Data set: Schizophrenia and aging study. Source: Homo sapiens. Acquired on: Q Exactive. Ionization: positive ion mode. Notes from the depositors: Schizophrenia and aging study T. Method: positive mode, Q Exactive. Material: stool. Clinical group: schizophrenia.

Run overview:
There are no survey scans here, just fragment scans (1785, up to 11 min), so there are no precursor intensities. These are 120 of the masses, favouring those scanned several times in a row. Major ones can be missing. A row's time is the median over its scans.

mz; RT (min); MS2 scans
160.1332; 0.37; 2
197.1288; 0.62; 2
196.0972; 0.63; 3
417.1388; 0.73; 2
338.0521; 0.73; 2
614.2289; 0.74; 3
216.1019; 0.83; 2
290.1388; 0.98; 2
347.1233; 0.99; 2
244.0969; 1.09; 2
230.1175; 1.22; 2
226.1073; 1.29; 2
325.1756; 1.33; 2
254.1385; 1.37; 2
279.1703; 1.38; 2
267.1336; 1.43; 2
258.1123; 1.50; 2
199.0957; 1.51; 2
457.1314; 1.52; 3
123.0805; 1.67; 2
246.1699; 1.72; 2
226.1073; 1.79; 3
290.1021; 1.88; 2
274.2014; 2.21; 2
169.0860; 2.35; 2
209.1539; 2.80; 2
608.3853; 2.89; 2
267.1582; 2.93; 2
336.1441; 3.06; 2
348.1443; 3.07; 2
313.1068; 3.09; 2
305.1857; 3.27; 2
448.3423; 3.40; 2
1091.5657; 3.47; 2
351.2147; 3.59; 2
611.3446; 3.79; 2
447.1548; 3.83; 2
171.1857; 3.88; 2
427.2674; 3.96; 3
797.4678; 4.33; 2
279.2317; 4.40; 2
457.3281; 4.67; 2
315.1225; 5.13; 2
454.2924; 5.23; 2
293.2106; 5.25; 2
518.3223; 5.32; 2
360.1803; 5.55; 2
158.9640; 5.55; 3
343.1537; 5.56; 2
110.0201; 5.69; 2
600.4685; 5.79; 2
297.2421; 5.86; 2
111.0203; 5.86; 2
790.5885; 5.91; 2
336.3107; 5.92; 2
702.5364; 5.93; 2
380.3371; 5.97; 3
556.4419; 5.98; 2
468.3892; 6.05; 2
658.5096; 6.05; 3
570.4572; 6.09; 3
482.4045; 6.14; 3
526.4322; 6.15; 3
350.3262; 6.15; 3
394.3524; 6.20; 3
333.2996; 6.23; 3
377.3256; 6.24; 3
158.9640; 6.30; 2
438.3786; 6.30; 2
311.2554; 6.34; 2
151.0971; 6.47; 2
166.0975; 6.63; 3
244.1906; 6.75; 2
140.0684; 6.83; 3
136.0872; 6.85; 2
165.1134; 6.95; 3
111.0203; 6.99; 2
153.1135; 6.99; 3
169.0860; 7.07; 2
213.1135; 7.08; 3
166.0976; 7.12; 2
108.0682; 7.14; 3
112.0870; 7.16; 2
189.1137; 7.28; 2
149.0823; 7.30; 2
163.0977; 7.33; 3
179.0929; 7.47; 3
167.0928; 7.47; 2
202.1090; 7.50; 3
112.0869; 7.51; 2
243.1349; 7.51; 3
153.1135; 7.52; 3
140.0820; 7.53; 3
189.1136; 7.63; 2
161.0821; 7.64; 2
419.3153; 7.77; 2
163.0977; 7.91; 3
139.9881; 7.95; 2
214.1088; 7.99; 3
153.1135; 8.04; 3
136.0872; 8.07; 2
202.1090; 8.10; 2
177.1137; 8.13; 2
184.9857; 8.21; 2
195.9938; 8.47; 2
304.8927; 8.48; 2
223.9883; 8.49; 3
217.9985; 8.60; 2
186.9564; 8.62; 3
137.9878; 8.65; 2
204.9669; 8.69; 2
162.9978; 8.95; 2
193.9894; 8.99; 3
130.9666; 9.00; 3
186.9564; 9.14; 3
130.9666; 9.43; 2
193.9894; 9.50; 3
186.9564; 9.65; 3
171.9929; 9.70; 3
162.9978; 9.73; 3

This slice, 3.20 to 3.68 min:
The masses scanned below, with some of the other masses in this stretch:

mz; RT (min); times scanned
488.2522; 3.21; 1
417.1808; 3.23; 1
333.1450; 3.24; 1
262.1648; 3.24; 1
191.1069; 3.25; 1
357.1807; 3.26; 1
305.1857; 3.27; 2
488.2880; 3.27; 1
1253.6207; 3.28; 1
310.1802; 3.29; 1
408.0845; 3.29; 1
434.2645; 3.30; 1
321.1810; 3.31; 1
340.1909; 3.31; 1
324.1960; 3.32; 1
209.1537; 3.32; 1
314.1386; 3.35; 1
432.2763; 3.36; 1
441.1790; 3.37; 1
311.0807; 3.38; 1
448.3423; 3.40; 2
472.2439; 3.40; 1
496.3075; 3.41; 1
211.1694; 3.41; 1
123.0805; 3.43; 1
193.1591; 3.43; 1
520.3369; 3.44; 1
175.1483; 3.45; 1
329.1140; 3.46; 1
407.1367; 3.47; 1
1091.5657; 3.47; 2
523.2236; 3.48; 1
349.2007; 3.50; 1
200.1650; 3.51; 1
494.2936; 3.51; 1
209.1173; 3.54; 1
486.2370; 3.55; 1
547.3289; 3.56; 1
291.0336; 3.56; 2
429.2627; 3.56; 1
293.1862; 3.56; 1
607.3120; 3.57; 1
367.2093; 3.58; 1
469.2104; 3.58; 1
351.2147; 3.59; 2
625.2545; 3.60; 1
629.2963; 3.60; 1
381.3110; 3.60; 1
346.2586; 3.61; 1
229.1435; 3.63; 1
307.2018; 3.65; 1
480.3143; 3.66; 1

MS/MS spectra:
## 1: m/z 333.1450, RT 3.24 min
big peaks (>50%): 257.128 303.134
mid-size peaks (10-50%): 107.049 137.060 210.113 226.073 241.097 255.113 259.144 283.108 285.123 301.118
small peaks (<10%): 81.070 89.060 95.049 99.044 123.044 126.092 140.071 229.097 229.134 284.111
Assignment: Ion formula probably C17H21N2O5+.
Peak assignments:
- 81.070: C6H9+
- 95.049: C6H7O+
- 99.044: C5H7O2+
- 107.049: C7H7O+
- 123.044: C7H7O2+
- 126.092: C7H12NO+
- 137.060: C8H9O2+
- 140.071: C7H10NO2+
- 210.113: C11H16NO3+
- 226.073: C13H10N2O2+•
- 229.097: C13H13N2O2+
- 229.134: C14H17N2O+
- 241.097: C14H13N2O2+ loss of C3H8O3
- 255.113: C15H15N2O2+ loss of C2H6O3
- 257.128: C15H17N2O2+ loss of C2H4O3
- 259.144: C15H19N2O2+ loss of C2H2O3
- 283.108: C16H15N2O3+
- 285.123: C16H17N2O3+ loss of CH4O2
- 301.118: C16H17N2O4+ loss of CH4O
- 303.134: C16H19N2O4+ loss of CH2O

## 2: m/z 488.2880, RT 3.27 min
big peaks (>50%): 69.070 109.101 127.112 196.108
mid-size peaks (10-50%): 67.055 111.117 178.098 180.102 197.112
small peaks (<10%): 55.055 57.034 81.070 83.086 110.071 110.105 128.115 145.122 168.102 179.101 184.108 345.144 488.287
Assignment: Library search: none. No formula scored well. By mass alone: 127.112 C8H15O+, 111.117 C8H15+, 110.071 C5H8N3+, 109.101 C8H13+, 83.086 C6H11+, 69.070 C5H9+, 67.055 C5H7+.

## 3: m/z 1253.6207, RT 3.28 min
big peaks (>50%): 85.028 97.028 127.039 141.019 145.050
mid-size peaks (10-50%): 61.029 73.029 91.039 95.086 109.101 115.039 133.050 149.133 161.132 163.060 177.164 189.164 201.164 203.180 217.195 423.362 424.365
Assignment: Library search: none. No formula scored well. By mass alone: 163.060 C6H11O5+, 161.132 C12H17+, 149.133 C11H17+, 145.050 C6H9O4+, 141.019 C6H5O4+, 133.050 C5H9O4+, 127.039 C6H7O3+, 115.039 C5H7O3+, 109.101 C8H13+, 97.028 C5H5O2+, 95.086 C7H11+, 91.039 C3H7O3+, 85.028 C4H5O2+, 73.029 C3H5O2+, 61.029 C2H5O2+. Often a marker: 163.060 (hexose oxonium); isomers are possible.

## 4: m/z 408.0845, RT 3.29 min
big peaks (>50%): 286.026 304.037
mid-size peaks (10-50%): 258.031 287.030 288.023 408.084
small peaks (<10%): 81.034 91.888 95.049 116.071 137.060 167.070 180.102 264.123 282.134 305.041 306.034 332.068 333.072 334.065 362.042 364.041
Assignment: Tentatively CCOC(=O)c1c(COCC(=O)O)nc(C)c(C(=O)O)c1-c1ccccc1Cl (C19H18ClNO7, [M+H]+). Likely class: Benzene and substituted derivatives.
Peak assignments:
- 81.034: C5H5O+
- 167.070: C9H11O3+
- 180.102: C10H14NO2+
- 258.031: C14H9ClNO2+
- 286.026: C15H9ClNO3+
- 304.037: C15H11ClNO4+
- 332.068: C17H15ClNO4+ loss of C2H4O3
- 362.042: C17H13ClNO6+ loss of C2H6O
- 408.084: C19H19ClNO7+ (precursor)
Ranked candidates for C19H18ClNO7 [M+H]+:
- CCOC(=O)c1c(COCC(=O)O)nc(C)c(C(=O)O)c1-c1ccccc1Cl (0.65)
- CCOC(=O)c1c(C)nc(CO)c(C(=O)OCC(=O)O)c1-c1ccccc1Cl (in silico) (0.03)
- something else (0.32)

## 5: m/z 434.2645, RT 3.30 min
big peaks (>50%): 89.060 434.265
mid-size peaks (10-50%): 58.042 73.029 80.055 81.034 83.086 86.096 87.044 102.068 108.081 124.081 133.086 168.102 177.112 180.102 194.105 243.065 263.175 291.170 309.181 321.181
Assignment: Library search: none. Candidate ion formulas, none certain: C23H36N3O5+, score 0.56. Top candidate: [M+H]+ of C23H35N3O5. Under C23H36N3O5+: peaks explained: 321.181 C17H25N2O4+, 309.181 C16H25N2O4+, 291.170 C16H23N2O3+, 263.175 C15H23N2O2+, 180.102 C10H14NO2+, 168.102 C9H14NO2+, 108.081 C7H10N+, 87.044 C4H7O2+, 86.096 C5H12N+, 83.086 C6H11+, 81.034 C5H5O+, 73.029 C3H5O2+.

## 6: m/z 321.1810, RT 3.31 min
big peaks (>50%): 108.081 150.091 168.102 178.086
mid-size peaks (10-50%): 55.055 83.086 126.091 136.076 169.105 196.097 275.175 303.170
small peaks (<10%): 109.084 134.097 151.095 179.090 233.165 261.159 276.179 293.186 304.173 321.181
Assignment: The ion is C17H25N2O4+.
Peak assignments:
- 55.055: C4H7+
- 83.086: C6H11+
- 108.081: C7H10N+
- 126.091: C7H12NO+
- 134.097: C9H12N+
- 136.076: C8H10NO+
- 150.091: C9H12NO+
- 168.102: C9H14NO2+
- 178.086: C10H12NO2+
- 196.097: C10H14NO3+
- 233.165: C14H21N2O+ loss of C3H4O3
- 275.175: C16H23N2O2+ loss of CH2O2
- 293.186: C16H25N2O3+ loss of CO
- 303.170: C17H23N2O3+ loss of H2O
- 321.181: C17H25N2O4+ (precursor)

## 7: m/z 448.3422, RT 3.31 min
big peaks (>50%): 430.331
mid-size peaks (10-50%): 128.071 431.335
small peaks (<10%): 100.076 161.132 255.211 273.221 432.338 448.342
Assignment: The ion is C27H46NO4+. Likely class: Steroids and steroid derivatives.
Peak assignments:
- 100.076: C5H10NO+
- 128.071: C6H10NO2+
- 430.331: C27H44NO3+ loss of H2O
- 448.342: C27H46NO4+ (precursor)

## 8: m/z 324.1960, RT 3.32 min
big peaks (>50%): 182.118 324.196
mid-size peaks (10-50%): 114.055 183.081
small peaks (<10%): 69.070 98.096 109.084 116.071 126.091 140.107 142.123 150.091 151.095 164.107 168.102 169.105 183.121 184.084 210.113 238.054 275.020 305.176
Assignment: Ion formula probably C21H26NO2+.
Peak assignments:
- 69.070: C5H9+
- 114.055: C5H8NO2+
- 116.071: C5H10NO2+
- 126.091: C7H12NO+
- 140.107: C8H14NO+
- 142.123: C8H16NO+
- 164.107: C10H14NO+
- 182.118: C10H16NO2+
- 183.081: C13H11O+
- 324.196: C21H26NO2+ (precursor)

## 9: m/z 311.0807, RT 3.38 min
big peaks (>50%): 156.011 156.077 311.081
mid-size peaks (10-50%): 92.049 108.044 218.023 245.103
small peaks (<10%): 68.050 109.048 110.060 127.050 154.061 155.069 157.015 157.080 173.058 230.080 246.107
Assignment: Neutral formula C12H14N4O4S ([M+H]+); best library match Sulfadimethoxine, SMILES COc1cc(NS(=O)(=O)c2ccc(N)cc2)nc(OC)n1. The isomer Sulfadoxine (COc1ncnc(NS(=O)(=O)c2ccc(N)cc2)c1OC) fits about as well. (Benzenoids > Benzene and substituted derivatives).
Peak assignments:
- 92.049: C6H6N+
- 108.044: C6H6NO+
- 110.060: C6H8NO+
- 127.050: C5H7N2O2+
- 154.061: C6H8N3O2+
- 156.011: C6H6NO2S+
- 156.077: C6H10N3O2+
- 218.023: C6H8N3O4S+ loss of C6H7N
- 245.103: C12H13N4O2+ loss of H2O2S
- 311.081: C12H15N4O4S+ (precursor)

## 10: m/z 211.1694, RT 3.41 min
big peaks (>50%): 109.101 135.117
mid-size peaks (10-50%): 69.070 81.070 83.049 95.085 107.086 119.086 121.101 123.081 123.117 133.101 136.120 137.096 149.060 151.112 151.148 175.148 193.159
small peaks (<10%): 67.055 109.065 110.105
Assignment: The ion is C13H23O2+.
Peak assignments:
- 67.055: C5H7+
- 69.070: C5H9+
- 81.070: C6H9+
- 83.049: C5H7O+
- 95.085: C7H11+
- 107.086: C8H11+
- 109.065: C7H9O+
- 109.101: C8H13+
- 121.101: C9H13+ loss of C4H10O2
- 123.081: C8H11O+ loss of C5H12O
- 123.117: C9H15+ loss of C4H8O2
- 133.101: C10H13+
- 135.117: C10H15+ loss of C3H8O2
- 137.096: C9H13O+ loss of C4H10O
- 151.112: C10H15O+ loss of C3H8O
- 151.148: C11H19+ loss of C2H4O2
- 175.148: C13H19+ loss of 2 H2O
- 193.159: C13H21O+ loss of H2O

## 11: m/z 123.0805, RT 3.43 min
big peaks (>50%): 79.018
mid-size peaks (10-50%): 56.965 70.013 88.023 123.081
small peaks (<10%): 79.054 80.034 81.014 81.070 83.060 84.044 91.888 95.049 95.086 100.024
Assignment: C8H11O+; most likely C8H10O as [M+H]+. No structure assigned.
Peak assignments:
- 79.018: C5H3O+ loss of C3H8
- 81.070: C6H9+ loss of C2H2O
- 123.081: C8H11O+ (precursor)

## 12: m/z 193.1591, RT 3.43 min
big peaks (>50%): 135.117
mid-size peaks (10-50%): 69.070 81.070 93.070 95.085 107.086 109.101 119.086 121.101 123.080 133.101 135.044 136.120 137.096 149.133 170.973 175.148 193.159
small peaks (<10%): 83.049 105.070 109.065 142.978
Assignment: The ion is C13H21O+.
Peak assignments:
- 69.070: C5H9+
- 81.070: C6H9+
- 83.049: C5H7O+
- 93.070: C7H9+
- 95.085: C7H11+ loss of C6H10O
- 105.070: C8H9+ loss of C5H12O
- 107.086: C8H11+ loss of C5H10O
- 109.065: C7H9O+ loss of C6H12
- 109.101: C8H13+ loss of C5H8O
- 119.086: C9H11+ loss of C4H10O
- 121.101: C9H13+ loss of C4H8O
- 123.080: C8H11O+ loss of C5H10
- 133.101: C10H13+ loss of C3H8O
- 135.117: C10H15+ loss of C3H6O
- 137.096: C9H13O+ loss of C4H8
- 149.133: C11H17+ loss of C2H4O
- 175.148: C13H19+ loss of H2O
- 193.159: C13H21O+ (precursor)

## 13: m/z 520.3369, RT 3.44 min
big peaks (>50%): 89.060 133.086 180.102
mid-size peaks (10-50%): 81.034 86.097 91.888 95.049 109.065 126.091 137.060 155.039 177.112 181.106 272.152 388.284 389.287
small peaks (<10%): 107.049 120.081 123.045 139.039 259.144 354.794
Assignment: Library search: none. No formula scored well. By mass alone: 139.039 C7H7O3+, 137.060 C8H9O2+, 133.086 C6H13O3+, 126.091 C7H12NO+, 123.045 C7H7O2+, 120.081 C8H10N+, 109.065 C7H9O+, 107.049 C7H7O+, 95.049 C6H7O+, 89.060 C4H9O2+, 86.097 C5H12N+, 81.034 C5H5O+. Often a marker: 133.086 (polyethylene glycol unit), 89.060 (polyethylene glycol unit), 86.097 (leucine or isoleucine immonium); isomers are possible.

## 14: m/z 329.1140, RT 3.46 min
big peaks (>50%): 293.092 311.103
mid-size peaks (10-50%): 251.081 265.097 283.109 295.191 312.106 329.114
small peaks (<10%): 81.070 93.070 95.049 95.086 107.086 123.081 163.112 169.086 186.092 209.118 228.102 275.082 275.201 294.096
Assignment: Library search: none. Candidate ion formulas, none certain: C17H17N2O5+, score 0.56. Top candidate: [M+H]+ of C17H16N2O5. Under C17H17N2O5+: assigned product ions: 311.103 C17H15N2O4+, 293.092 C17H13N2O3+, 283.109 C16H15N2O3+, 275.082 C17H11N2O2+, 265.097 C16H13N2O2+, 251.081 C15H11N2O2+, 228.102 C14H14NO2+, 186.092 C12H12NO+, 169.086 C9H13O3+, 123.081 C8H11O+, 107.086 C8H11+, 95.086 C7H11+, 95.049 C6H7O+, 93.070 C7H9+, 81.070 C6H9+. Precursor loses CH2O2 to 283.109.

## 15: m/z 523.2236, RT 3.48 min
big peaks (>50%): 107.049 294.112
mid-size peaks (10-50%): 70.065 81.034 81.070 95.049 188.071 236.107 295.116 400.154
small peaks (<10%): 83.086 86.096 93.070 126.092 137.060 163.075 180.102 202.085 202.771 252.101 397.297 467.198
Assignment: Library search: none. No formula scored well. By mass alone: 126.092 C7H12NO+, 107.049 C7H7O+, 95.049 C6H7O+, 93.070 C7H9+, 86.096 C5H12N+, 83.086 C6H11+, 81.070 C6H9+, 81.034 C5H5O+, 70.065 C4H8N+.

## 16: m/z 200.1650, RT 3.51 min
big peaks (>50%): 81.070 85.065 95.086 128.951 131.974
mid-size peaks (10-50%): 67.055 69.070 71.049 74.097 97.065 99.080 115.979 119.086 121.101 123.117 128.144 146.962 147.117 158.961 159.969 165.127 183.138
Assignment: The ion is C11H22NO2+.
Peak assignments:
- 67.055: C5H7+
- 69.070: C5H9+
- 71.049: C4H7O+
- 81.070: C6H9+
- 85.065: C5H9O+
- 95.086: C7H11+
- 97.065: C6H9O+
- 99.080: C6H11O+
- 119.086: C9H11+
- 121.101: C9H13+
- 123.117: C9H15+ loss of C2H7NO2
- 147.117: C11H15+ loss of 2 H2O + NH3
- 165.127: C11H17O+ loss of H2O + NH3
- 183.138: C11H19O2+ loss of NH3

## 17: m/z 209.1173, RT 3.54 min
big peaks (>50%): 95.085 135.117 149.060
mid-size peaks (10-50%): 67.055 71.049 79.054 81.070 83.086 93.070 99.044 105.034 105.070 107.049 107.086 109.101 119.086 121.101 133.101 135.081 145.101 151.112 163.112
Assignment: The ion is C12H17O3+.
Peak assignments:
- 67.055: C5H7+
- 71.049: C4H7O+
- 79.054: C6H7+
- 81.070: C6H9+
- 83.086: C6H11+
- 93.070: C7H9+
- 95.085: C7H11+
- 99.044: C5H7O2+
- 105.034: C7H5O+
- 105.070: C8H9+
- 107.049: C7H7O+
- 107.086: C8H11+
- 109.101: C8H13+
- 119.086: C9H11+ loss of C3H6O3
- 121.101: C9H13+ loss of C3H4O3
- 133.101: C10H13+ loss of C2H4O3
- 135.081: C9H11O+ loss of C3H6O2
- 135.117: C10H15+ loss of C2H2O3
- 145.101: C11H13+ loss of CH2O2 + H2O
- 149.060: C9H9O2+ loss of C3H8O
- 151.112: C10H15O+ loss of C2H2O2
- 163.112: C11H15O+ loss of CH2O2

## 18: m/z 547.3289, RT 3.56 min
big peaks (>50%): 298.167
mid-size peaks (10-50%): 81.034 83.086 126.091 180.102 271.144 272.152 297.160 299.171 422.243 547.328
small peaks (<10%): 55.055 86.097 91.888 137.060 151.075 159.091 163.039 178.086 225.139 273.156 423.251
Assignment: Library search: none. No formula scored well. By mass alone: 159.091 C10H11N2+, 137.060 C8H9O2+, 126.091 C7H12NO+, 86.097 C5H12N+, 83.086 C6H11+, 81.034 C5H5O+, 55.055 C4H7+.

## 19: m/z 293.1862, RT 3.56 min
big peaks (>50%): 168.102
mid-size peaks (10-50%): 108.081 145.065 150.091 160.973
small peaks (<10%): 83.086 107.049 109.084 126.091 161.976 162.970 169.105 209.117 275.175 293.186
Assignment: The ion is C16H25N2O3+.
Peak assignments:
- 107.049: C7H7O+
- 108.081: C7H10N+
- 126.091: C7H12NO+
- 145.065: C10H9O+
- 150.091: C9H12NO+
- 168.102: C9H14NO2+
- 209.117: C12H17O3+ loss of C4H8N2
- 275.175: C16H23N2O2+ loss of H2O
- 293.186: C16H25N2O3+ (precursor)

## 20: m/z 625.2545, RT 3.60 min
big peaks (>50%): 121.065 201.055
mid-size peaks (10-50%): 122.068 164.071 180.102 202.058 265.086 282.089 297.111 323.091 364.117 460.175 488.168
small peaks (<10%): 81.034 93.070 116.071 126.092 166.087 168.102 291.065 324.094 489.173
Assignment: [M+H]+ of C36H36N2O8; a weak lead is Cannabisin D, COc1cc(C2c3cc(O)c(OC)cc3C=C(C(=O)NCCc3ccc(O)cc3)C2C(=O)NCCc2ccc(O)cc2)ccc1O or something close to it.
Peak assignments:
- 81.034: C5H5O+
- 93.070: C7H9+
- 116.071: C5H10NO2+
- 121.065: C8H9O+
- 126.092: C7H12NO+
- 164.071: C9H10NO2+
- 166.087: C9H12NO2+
- 168.102: C9H14NO2+
- 180.102: C10H14NO2+
- 201.055: C12H9O3+
- 265.086: C17H13O3+
- 282.089: C17H14O4+•
- 291.065: C18H11O4+
- 297.111: C18H17O4+
- 323.091: C19H15O5+
- 364.117: C21H18NO5+
- 460.175: C27H26NO6+
Ranked candidates for C36H36N2O8 [M+H]+:
- Cannabisin D, COc1cc(C2c3cc(O)c(OC)cc3C=C(C(=O)NCCc3ccc(O)cc3)C2C(=O)NCCc2ccc(O)cc2)ccc1O (0.32)
- COc1cc(C2c3cc(O)c(OC)cc3C(=CC(=O)NCCc3ccc(O)cc3)C2C(=O)NCCc2ccc(O)cc2)ccc1O (0.08)
- Grossamide or its isomer, COc1cc(C2Oc3c(OC)cc(C=CC(=O)NCCc4ccc(O)cc4)cc3C2C(=O)NCCc2ccc(O)cc2)ccc1O (0.06)
- Heliotropamide, COc1cc(C=C2C(=O)N(CCc3ccc(O)cc3)C(c3ccc(O)c(OC)c3)C2C(=O)NCCc2ccc(O)cc2)ccc1O (0.03)
- COc1cc(C=C(C(=O)NCCc2ccc(O)cc2)C(=Cc2ccc(O)c(OC)c2)C(=O)NCCc2ccc(O)cc2)ccc1O (0.03)
- something else (0.48)

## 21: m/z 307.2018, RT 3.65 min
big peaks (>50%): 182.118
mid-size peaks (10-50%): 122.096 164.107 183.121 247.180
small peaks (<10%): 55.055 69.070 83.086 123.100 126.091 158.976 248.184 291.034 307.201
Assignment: Ion formula probably C17H27N2O3+.
Peak assignments:
- 122.096: C8H12N+
- 126.091: C7H12NO+
- 164.107: C10H14NO+
- 182.118: C10H16NO2+
- 247.180: C15H23N2O+ loss of C2H4O2
- 307.201: C17H27N2O3+ (precursor)

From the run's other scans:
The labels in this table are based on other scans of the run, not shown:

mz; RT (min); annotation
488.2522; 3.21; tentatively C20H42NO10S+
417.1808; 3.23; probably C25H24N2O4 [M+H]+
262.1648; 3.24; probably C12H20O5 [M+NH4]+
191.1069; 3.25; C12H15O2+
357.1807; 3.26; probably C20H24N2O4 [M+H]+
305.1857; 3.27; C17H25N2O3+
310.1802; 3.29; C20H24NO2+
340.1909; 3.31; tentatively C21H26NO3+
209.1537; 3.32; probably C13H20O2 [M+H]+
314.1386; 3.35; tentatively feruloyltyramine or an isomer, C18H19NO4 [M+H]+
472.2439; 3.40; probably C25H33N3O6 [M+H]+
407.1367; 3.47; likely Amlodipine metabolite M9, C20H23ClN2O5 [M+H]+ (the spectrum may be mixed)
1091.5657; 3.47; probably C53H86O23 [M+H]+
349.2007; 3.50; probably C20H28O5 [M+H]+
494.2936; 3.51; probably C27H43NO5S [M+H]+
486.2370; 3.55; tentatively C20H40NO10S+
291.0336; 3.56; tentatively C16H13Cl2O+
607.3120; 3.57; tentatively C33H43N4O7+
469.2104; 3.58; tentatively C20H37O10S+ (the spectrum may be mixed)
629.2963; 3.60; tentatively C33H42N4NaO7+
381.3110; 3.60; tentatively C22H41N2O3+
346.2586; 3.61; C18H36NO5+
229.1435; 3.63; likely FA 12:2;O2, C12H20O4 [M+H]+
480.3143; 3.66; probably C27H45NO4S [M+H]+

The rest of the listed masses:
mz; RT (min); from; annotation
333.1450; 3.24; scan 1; tentatively C17H21N2O5+
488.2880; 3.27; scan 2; no label
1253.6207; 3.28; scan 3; no label
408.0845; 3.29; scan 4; tentatively CCOC(=O)c1c(COCC(=O)O)nc(C)c(C(=O)O)c1-c1ccccc1Cl, C19H18ClNO7 [M+H]+
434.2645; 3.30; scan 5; no label
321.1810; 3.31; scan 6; C17H25N2O4+
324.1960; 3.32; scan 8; tentatively C21H26NO2+
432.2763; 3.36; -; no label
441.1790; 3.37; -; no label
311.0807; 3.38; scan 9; putatively Sulfadimethoxine or an isomer, C12H14N4O4S [M+H]+, often an added standard
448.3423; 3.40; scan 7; C27H46NO4+
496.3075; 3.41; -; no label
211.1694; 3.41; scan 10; C13H23O2+
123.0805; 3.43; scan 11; probably C8H10O [M+H]+
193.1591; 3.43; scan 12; C13H21O+
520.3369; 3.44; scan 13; no label
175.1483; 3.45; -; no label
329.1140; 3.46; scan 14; no label
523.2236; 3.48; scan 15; no label
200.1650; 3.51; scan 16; C11H22NO2+
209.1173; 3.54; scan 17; C12H17O3+
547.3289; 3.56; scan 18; no label
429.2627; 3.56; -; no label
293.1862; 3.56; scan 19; C16H25N2O3+
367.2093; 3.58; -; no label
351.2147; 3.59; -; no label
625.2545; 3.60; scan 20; tentatively Cannabisin D or an isomer, C36H36N2O8 [M+H]+
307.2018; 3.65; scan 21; tentatively C17H27N2O3+